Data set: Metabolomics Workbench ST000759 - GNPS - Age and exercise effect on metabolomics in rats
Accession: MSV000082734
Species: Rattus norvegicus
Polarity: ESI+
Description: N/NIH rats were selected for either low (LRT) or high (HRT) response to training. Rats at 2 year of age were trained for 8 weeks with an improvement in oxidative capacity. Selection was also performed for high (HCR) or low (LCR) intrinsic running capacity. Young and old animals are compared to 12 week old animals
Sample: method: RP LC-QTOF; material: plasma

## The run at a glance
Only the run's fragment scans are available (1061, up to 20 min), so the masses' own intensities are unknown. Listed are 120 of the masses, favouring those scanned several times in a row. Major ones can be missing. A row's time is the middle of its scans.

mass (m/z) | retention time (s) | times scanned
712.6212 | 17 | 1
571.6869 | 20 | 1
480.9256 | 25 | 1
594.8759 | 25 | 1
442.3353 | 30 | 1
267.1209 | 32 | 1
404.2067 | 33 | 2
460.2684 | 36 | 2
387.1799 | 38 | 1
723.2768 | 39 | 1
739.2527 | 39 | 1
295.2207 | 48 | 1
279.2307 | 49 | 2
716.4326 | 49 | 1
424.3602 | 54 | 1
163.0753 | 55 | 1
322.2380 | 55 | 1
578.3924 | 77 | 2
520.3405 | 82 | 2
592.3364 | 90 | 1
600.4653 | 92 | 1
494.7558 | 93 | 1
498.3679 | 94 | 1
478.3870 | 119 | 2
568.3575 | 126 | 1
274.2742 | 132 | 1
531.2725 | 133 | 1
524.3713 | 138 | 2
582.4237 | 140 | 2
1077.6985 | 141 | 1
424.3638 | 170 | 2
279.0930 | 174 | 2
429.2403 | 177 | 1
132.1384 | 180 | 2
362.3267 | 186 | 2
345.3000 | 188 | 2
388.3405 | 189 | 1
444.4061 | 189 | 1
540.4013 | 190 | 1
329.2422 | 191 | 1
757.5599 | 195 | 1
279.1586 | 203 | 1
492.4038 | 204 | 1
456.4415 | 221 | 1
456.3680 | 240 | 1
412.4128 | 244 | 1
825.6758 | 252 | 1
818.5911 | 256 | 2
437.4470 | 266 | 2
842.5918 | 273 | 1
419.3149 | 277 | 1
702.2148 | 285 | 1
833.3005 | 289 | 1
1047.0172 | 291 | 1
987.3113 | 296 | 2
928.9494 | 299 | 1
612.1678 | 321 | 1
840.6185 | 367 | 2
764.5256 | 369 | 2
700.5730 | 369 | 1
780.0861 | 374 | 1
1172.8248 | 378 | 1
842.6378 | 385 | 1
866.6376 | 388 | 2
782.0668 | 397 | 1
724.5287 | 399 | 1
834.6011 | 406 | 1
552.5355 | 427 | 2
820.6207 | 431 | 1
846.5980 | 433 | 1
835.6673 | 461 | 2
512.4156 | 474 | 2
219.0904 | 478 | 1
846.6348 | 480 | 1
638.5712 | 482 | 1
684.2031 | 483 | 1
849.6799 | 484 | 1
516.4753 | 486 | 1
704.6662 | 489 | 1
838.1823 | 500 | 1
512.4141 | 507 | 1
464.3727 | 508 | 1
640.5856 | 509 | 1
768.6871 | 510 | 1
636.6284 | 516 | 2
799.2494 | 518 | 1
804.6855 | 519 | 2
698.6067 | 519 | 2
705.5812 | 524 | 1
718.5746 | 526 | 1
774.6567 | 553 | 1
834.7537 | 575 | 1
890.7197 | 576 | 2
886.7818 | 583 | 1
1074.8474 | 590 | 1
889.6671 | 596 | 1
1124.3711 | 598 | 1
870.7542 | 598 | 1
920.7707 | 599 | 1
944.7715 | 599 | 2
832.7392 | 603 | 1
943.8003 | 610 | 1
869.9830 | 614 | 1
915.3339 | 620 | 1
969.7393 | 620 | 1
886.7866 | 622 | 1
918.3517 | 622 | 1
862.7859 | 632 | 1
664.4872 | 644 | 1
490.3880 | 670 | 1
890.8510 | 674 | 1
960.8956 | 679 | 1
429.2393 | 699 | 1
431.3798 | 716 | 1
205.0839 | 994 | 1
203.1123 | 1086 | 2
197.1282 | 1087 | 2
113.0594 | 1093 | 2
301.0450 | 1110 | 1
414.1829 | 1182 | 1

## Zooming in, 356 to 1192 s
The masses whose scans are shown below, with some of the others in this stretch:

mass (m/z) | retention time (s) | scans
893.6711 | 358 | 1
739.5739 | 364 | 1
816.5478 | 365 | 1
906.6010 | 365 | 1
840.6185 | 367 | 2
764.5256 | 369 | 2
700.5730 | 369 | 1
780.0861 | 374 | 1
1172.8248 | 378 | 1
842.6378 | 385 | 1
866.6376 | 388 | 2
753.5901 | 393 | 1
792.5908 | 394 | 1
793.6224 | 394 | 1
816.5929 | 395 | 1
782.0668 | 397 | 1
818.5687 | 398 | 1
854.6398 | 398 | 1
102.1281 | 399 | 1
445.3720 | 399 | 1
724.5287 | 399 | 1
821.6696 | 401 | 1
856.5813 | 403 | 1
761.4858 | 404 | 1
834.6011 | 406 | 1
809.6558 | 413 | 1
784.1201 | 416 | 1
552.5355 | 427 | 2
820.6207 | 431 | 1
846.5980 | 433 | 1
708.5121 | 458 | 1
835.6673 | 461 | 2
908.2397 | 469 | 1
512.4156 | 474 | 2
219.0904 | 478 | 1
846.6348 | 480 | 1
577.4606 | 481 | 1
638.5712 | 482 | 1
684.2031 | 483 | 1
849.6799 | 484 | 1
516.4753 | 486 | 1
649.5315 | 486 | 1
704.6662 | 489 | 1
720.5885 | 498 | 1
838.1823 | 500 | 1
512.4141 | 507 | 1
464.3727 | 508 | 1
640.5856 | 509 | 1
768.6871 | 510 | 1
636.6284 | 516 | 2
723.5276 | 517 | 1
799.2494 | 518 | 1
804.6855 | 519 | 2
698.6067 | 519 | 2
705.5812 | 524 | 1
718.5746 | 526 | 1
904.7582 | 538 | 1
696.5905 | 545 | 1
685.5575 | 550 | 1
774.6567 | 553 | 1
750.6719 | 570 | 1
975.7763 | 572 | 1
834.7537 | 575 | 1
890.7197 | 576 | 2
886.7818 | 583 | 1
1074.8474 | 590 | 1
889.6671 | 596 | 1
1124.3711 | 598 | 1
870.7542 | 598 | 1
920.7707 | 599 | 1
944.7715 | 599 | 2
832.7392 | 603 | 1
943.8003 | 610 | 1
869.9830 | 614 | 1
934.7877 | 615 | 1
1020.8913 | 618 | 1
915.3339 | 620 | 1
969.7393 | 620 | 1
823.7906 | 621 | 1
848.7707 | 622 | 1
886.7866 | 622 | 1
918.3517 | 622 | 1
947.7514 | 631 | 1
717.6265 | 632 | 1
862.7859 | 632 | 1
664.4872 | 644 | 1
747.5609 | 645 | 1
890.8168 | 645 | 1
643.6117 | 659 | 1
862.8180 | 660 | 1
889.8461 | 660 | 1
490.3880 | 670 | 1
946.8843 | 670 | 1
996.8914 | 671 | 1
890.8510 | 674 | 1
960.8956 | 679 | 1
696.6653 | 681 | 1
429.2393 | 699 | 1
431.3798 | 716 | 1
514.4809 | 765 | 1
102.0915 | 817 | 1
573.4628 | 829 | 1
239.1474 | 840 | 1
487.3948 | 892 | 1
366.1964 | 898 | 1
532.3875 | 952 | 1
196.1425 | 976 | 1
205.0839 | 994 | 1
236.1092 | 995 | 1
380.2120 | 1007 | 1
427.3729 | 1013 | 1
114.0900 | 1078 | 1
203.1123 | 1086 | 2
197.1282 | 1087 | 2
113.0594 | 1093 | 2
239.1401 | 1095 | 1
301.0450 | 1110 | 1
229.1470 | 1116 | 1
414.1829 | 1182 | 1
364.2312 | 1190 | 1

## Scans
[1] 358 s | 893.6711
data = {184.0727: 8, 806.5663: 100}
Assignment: Likely formula C51H90NO8P ([M+NH4]+, ion C51H94N2O8P+).
Peak assignments: m/z 184.0727 C5H15NO4P+; m/z 806.5663 C46H81NO8P+

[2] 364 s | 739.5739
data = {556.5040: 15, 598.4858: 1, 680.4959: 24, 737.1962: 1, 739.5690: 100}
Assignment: Likely formula C40H81N2O6P ([M+Na]+, ion C40H81N2NaO6P+).
Peak assignments: m/z 680.4959 C37H72NNaO6P+; m/z 739.5690 C40H81N2NaO6P+ (precursor)

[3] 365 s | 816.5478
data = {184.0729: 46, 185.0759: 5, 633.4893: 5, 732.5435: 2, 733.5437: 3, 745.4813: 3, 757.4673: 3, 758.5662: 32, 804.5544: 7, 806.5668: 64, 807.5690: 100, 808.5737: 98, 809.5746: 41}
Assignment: Tentative composition C45H80NNaO8P+. A better scan would help confirm this. Some main peaks are unassigned, so the spectrum may be mixed.

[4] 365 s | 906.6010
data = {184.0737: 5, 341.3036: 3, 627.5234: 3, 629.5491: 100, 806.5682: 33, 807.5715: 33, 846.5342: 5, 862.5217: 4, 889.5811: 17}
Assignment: Tentative composition C47H89NO13P+.
Peak assignments: m/z 184.0737 C5H15NO4P+; m/z 629.5491 C41H73O4+; m/z 806.5682 C46H81NO8P+; m/z 889.5811 C47H86O13P+

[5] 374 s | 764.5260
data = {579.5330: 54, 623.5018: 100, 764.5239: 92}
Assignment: Composition C43H75NO8P+; not identified further.

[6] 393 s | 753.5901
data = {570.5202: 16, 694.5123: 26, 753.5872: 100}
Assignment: [M+Na]+ of SM 36:1;O2, C41H83N2O6P.
Peak assignments: m/z 570.5202 C36H69NNaO2+; m/z 694.5123 C38H74NNaO6P+; m/z 753.5872 C41H83N2NaO6P+ (precursor)

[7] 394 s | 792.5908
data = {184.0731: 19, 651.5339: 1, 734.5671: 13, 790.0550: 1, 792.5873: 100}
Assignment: Likely formula C46H82NO7P ([M+H]+, ion C46H83NO7P+). Class: Glycerophospholipids.
Peak assignments: m/z 184.0731 C5H15NO4P+; m/z 792.5873 C46H83NO7P+ (precursor)

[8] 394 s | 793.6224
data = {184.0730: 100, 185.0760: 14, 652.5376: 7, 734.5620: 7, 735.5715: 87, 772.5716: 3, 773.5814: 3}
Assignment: Tentatively the lipid SM 41:5;O2 (C46H85N2O6P, [M+H]+).
Peak assignments: m/z 184.0730 C5H15NO4P+; m/z 735.5715 C44H80O6P+

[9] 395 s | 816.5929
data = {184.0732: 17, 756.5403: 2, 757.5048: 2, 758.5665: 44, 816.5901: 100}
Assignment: Tentative composition C48H83NO7P+. A better scan would help confirm this.

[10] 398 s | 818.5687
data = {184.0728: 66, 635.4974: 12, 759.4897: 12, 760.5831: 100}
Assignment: Tentative composition C47H81NO8P+.

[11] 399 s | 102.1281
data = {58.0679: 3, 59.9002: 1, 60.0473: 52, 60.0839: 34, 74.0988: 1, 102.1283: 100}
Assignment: Tentative composition C6H16N+.

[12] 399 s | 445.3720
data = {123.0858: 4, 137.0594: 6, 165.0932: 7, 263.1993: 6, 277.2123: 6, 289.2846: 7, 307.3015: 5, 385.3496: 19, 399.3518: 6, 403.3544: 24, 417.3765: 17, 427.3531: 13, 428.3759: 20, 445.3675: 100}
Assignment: Losses from the precursor: CO to 417.3765, C2H4O2 to 385.3496.

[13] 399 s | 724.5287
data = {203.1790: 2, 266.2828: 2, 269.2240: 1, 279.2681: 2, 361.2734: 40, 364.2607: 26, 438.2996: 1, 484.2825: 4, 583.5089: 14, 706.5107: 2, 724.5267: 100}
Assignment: Tentatively the lipid PE O-36:5 (C41H74NO7P, [M+H]+).
Peak assignments: m/z 203.1790 C15H23+; m/z 279.2681 C19H35O+; m/z 361.2734 C23H37O3+; m/z 364.2607 C18H39NO4P+; m/z 484.2825 C25H43NO6P+; m/z 583.5089 C39H67O3+; m/z 724.5267 C41H75NO7P+ (precursor)

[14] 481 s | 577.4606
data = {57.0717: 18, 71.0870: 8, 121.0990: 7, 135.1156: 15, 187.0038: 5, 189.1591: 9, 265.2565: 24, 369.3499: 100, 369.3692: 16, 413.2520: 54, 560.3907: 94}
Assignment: Tentative composition C39H61O3+.

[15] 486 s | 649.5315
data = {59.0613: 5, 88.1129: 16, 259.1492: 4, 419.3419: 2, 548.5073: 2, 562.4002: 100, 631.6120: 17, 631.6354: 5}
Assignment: Tentative composition C42H74KO2+. Another ion of the same compound would help confirm this.

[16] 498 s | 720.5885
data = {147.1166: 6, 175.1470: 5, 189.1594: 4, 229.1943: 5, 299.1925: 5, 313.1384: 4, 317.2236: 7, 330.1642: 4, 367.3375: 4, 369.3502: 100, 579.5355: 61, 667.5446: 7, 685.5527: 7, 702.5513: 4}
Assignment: Tentatively CCCCCC(O)C=CC1C(=O)C=CC1CC=CCCCC(=O)OC1CCC2(C)C(=CCC3C2CCC2(C)C(C(C)CCCC(C)C)CCC32)C1 (C47H74O4, [M+NH4]+). Class: Steroids and steroid derivatives.
Candidates for C47H74O4 [M+NH4]+, with the chance of each: CCCCCC(O)C=CC1C(=O)C=CC1CC=CCCCC(=O)OC1CCC2(C)C(=CCC3C2CCC2(C)C(C(C)CCCC(C)C)CCC32)C1, p=54%; other, p=46%
Peak assignments: m/z 147.1166 C11H15+; m/z 229.1943 C17H25+; m/z 369.3502 C27H45+; m/z 579.5355 C37H71O4+; m/z 667.5446 C47H71O2+; m/z 685.5527 C47H73O3+

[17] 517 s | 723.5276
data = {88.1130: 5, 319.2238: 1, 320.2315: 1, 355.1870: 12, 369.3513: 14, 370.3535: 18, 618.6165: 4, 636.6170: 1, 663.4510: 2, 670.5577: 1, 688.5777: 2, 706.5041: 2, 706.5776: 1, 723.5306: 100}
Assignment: Tentative composition C47H72NaO4+. Another ion of the same compound would help confirm this.

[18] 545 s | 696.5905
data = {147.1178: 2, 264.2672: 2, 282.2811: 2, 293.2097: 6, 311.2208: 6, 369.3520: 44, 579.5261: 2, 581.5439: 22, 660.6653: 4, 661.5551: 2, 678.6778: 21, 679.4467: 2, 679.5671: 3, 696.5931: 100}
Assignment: Likely formula C45H74O4 ([M+NH4]+, ion C45H78NO4+). A better scan would help confirm this.
Peak assignments: m/z 147.1178 C11H15+; m/z 264.2672 C18H34N+; m/z 293.2097 C18H29O3+; m/z 311.2208 C18H31O4+; m/z 369.3520 C27H45+; m/z 661.5551 C45H73O3+; m/z 679.5671 C45H75O4+; m/z 696.5931 C45H78NO4+ (precursor)

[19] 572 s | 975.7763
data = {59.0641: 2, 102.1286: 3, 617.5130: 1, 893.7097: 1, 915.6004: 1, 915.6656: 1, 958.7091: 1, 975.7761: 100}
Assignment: Tentative composition C61H103N2O7+. Another ion of the same compound would help confirm this.
Peak assignments: m/z 102.1286 C6H16N+; m/z 975.7761 C61H103N2O7+ (precursor)

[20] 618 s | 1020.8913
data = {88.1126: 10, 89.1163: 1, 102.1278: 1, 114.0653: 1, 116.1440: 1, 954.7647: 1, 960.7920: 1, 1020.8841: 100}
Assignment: Low-mass fragments fit 116.1440 C7H18N+, 102.1278 C6H16N+, 88.1126 C5H14N+.

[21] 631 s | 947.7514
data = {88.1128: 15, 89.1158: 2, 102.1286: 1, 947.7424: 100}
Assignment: Tentative composition C59H104KO6+. Another ion of the same compound would help confirm this.

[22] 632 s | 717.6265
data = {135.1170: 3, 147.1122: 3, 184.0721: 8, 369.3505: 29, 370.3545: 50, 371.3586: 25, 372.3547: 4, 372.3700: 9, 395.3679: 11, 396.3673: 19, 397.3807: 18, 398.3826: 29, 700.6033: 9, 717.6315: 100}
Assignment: Losses from the precursor: NH3 to 700.6033. Low-mass fragments fit 147.1122 C6H15N2O2+, 135.1170 C10H15+.

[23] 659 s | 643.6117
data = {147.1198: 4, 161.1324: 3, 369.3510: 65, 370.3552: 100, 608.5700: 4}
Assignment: Formula candidates: C42H79N2O2+ 0.26.

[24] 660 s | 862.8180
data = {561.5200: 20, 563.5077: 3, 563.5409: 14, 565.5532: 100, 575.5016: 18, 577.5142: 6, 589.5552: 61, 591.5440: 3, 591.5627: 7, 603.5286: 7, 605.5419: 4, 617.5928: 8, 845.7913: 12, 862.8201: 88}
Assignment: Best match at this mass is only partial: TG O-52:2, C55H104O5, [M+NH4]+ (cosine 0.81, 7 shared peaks). Losses from the precursor: NH3 to 845.7913.

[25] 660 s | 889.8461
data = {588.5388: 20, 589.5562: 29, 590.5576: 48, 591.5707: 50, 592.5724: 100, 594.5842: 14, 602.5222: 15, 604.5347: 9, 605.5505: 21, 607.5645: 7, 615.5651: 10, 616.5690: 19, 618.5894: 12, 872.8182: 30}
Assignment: Tentative composition C57H110NO5+. What was isolated is the M+1 isotope of that ion.

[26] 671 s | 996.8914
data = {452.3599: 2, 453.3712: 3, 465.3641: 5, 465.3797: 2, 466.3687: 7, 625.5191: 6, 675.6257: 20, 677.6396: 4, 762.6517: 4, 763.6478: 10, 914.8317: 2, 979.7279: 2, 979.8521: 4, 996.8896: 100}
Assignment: Tentative composition C64H118NO6+.
Peak assignments: m/z 453.3712 C31H49O2+; m/z 465.3797 C28H51NO4+•; m/z 466.3687 C31H48NO2+; m/z 625.5191 C41H69O4+; m/z 675.6257 C44H83O4+; m/z 914.8317 C62H108NO3+; m/z 996.8896 C64H118NO6+ (precursor)

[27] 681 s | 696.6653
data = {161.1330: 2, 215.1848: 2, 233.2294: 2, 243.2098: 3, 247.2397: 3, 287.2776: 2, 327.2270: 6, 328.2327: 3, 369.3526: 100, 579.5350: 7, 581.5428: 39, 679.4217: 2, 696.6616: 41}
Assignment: Fragments are those of a cholesteryl ester. Mass fits CE 20:1, C47H82O2, as [M+NH4]+.
Peak assignments: m/z 369.3526 C27H45+; m/z 696.6616 C47H86NO2+ (precursor)

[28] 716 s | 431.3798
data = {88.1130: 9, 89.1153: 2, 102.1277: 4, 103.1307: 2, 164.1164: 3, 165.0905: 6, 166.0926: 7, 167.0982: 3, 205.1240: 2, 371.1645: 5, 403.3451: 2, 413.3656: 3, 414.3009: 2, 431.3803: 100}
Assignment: Low-mass fragments fit 102.1277 C6H16N+, 88.1130 C5H14N+.

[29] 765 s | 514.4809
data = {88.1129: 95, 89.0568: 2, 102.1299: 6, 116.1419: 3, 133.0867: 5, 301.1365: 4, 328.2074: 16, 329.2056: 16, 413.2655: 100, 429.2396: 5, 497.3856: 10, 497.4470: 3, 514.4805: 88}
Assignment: Low-mass fragments fit 133.0867 C6H13O3+, 88.1129 C5H14N+.

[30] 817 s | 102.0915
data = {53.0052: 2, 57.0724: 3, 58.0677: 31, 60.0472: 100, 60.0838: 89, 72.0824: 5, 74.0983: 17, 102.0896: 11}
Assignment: Tentative composition C5H12NO+. Some main peaks are unassigned, so the spectrum may be mixed.

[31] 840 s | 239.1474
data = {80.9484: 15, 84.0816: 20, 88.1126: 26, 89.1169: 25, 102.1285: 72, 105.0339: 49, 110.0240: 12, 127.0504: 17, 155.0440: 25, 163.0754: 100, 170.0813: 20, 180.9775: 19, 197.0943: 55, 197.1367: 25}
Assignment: Losses from the precursor: C2H2O to 197.1367. Low-mass fragments fit 102.1285 C6H16N+, 88.1126 C5H14N+, 84.0816 C5H10N+. Commonly read as 84.0816 (lysine or pipecolate immonium), though other structures fit.

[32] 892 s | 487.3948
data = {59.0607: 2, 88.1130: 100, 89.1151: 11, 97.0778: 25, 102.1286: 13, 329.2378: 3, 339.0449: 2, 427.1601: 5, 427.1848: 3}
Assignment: Low-mass fragments fit 102.1286 C6H16N+, 88.1130 C5H14N+.

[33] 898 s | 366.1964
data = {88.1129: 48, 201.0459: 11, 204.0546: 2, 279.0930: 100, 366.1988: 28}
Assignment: Formula candidates: C25H24N3+ 0.69. Under C25H24N3+: assigned ions: 279.0930 C20H11N2+, 88.1129 C5H14N+.

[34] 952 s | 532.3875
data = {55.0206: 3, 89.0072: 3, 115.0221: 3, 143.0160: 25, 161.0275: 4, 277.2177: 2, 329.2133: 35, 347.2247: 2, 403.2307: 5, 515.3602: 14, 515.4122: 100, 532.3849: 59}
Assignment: Tentative composition C28H54NO8+. Some main peaks are unassigned, so the spectrum may be mixed.

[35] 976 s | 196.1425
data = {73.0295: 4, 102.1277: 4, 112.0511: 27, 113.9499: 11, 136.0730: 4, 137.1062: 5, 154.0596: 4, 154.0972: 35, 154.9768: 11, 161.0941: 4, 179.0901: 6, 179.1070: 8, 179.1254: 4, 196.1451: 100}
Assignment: Low-mass fragments fit 154.0972 C7H12N3O+, 102.1277 C6H16N+.

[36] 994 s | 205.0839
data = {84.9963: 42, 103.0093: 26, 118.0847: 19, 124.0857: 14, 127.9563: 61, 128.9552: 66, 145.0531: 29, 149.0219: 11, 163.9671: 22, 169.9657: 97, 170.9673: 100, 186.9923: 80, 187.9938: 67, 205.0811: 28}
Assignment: Losses from the precursor: C4H8 to 149.0219.

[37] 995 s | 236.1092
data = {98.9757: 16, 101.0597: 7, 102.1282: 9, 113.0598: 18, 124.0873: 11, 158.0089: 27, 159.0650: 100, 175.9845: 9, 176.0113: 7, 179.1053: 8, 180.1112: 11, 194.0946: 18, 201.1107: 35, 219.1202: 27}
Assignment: No confident match or formula.

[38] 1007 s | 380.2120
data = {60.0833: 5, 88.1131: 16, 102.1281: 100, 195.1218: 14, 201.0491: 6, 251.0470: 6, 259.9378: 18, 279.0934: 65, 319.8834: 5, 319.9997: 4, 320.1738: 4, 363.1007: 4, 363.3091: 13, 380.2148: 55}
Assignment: Formula candidates: C26H26N3+ 0.13. Low-mass fragments fit 102.1281 C6H16N+.

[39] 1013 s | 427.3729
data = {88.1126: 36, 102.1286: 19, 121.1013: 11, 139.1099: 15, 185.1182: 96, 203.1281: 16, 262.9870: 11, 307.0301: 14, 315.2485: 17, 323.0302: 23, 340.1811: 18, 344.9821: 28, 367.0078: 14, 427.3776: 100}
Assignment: Low-mass fragments fit 121.1013 C9H13+, 102.1286 C6H16N+, 88.1126 C5H14N+.

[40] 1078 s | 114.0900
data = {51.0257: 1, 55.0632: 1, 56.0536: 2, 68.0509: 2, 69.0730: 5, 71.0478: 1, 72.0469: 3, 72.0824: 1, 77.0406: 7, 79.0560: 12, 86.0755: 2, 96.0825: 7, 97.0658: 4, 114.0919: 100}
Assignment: No annotation.

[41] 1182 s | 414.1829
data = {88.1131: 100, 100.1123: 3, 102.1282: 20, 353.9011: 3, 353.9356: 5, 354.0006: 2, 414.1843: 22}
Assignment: Formula candidates: C23H29NO4P+ 0.25. Low-mass fragments fit 102.1282 C6H16N+, 88.1131 C5H14N+.

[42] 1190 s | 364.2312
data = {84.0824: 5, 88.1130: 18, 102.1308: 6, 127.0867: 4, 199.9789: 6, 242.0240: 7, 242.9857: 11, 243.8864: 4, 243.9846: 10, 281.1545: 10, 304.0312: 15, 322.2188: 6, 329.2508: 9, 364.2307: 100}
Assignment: Low-mass fragments fit 88.1130 C5H14N+.

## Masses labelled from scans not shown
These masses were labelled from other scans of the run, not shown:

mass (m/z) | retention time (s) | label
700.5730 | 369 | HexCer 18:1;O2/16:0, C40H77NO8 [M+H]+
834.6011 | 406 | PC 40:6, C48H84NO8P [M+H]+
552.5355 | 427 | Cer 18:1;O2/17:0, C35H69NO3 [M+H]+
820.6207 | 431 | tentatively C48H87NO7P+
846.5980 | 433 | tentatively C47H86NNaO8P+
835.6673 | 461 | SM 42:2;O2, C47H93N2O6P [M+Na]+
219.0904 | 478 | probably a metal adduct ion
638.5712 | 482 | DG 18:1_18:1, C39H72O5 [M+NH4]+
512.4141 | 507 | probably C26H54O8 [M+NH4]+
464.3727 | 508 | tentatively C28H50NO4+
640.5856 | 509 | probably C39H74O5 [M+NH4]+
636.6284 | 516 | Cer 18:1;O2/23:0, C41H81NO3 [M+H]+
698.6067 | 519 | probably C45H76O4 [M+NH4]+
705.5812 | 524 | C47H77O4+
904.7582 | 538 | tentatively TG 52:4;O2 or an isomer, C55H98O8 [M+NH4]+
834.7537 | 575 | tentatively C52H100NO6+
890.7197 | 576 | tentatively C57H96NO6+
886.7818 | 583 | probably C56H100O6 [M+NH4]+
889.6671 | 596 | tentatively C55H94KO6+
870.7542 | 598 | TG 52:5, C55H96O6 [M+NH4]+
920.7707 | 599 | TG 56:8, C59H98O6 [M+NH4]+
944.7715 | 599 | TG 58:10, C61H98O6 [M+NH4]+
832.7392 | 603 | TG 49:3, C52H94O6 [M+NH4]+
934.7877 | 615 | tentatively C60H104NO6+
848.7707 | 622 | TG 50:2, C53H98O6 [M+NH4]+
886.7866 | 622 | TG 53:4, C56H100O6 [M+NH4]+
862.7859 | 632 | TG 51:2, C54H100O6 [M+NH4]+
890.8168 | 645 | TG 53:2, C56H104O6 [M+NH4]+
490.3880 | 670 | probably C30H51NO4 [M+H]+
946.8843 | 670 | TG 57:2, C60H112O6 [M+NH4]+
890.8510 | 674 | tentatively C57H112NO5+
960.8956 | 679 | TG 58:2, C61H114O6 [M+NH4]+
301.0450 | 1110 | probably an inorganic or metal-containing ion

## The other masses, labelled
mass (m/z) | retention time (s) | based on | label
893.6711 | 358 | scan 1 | probably C51H90NO8P [M+NH4]+
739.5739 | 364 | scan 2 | probably C40H81N2O6P [M+Na]+
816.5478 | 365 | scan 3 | tentatively C45H80NNaO8P+ (the spectrum may be mixed)
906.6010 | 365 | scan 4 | tentatively C47H89NO13P+
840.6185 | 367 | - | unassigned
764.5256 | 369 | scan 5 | probably C43H75NO8P+
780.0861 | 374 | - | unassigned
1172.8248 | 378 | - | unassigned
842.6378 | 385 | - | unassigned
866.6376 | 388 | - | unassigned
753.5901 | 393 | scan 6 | SM 36:1;O2, C41H83N2O6P [M+Na]+
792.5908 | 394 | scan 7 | probably C46H82NO7P [M+H]+
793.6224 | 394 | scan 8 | tentatively SM 41:5;O2, C46H85N2O6P [M+H]+
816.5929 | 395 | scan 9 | tentatively C48H83NO7P+
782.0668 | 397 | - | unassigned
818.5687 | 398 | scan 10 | tentatively C47H81NO8P+
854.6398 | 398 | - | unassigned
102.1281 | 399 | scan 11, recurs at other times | tentatively C6H16N+ (perhaps background, or a peak's tail)
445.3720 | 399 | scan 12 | unassigned
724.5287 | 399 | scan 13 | tentatively PE O-36:5, C41H74NO7P [M+H]+
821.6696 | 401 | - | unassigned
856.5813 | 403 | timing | probably [M+Na]+ of the molecule that gives 834.6011 (PC 40:6)
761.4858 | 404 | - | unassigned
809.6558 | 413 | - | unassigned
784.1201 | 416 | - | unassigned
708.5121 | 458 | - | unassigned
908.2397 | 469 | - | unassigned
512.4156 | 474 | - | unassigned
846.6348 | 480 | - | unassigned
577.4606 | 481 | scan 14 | tentatively C39H61O3+
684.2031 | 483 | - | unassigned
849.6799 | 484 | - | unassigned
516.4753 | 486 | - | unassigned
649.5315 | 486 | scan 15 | tentatively C42H74KO2+
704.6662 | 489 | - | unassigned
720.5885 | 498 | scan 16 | tentatively CCCCCC(O)C=CC1C(=O)C=CC1CC=CCCCC(=O)OC1CCC2(C)C(=CCC3C2CCC2(C)C(C(C)CCCC(C)C)CCC32)C1, C47H74O4 [M+NH4]+
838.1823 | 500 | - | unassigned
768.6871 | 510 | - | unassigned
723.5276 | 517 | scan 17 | tentatively C47H72NaO4+
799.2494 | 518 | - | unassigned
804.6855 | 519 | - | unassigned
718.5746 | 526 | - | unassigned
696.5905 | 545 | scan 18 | probably C45H74O4 [M+NH4]+
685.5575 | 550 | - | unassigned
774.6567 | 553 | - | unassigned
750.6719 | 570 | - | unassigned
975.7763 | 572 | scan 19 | tentatively C61H103N2O7+
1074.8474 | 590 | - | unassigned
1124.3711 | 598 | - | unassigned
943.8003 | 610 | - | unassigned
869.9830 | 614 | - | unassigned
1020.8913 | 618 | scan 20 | unassigned
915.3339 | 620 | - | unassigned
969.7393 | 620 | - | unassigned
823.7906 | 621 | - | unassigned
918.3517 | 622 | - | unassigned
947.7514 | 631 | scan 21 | tentatively C59H104KO6+
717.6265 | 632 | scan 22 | unassigned
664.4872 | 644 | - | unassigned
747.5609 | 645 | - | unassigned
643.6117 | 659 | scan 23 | unassigned
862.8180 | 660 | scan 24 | unassigned
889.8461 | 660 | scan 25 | perhaps an isotope peak of C57H110NO5+
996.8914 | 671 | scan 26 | tentatively C64H118NO6+
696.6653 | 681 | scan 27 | CE 20:1, C47H82O2 [M+NH4]+
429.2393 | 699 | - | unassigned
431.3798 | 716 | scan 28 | unassigned
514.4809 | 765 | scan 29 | unassigned
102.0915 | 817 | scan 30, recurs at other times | tentatively C5H12NO+ (the spectrum may be mixed) (perhaps background, or a peak's tail)
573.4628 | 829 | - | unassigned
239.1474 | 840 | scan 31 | unassigned
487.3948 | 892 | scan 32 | unassigned
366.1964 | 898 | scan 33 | unassigned
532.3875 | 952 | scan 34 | tentatively C28H54NO8+ (the spectrum may be mixed)
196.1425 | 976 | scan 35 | unassigned
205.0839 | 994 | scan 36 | unassigned
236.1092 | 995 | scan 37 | unassigned
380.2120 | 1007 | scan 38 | unassigned
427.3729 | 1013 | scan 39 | unassigned
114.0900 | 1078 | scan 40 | unassigned
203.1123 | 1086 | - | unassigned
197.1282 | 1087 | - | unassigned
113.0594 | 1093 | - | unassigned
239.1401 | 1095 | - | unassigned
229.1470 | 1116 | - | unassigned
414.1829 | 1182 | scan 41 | unassigned
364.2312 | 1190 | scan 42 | unassigned

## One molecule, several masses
- At 406 s, 2 masses probably come from one molecule, PC 40:6 (C48H84NO8P): 834.6011 [M+H]+ and 856.5813 [M+Na]+.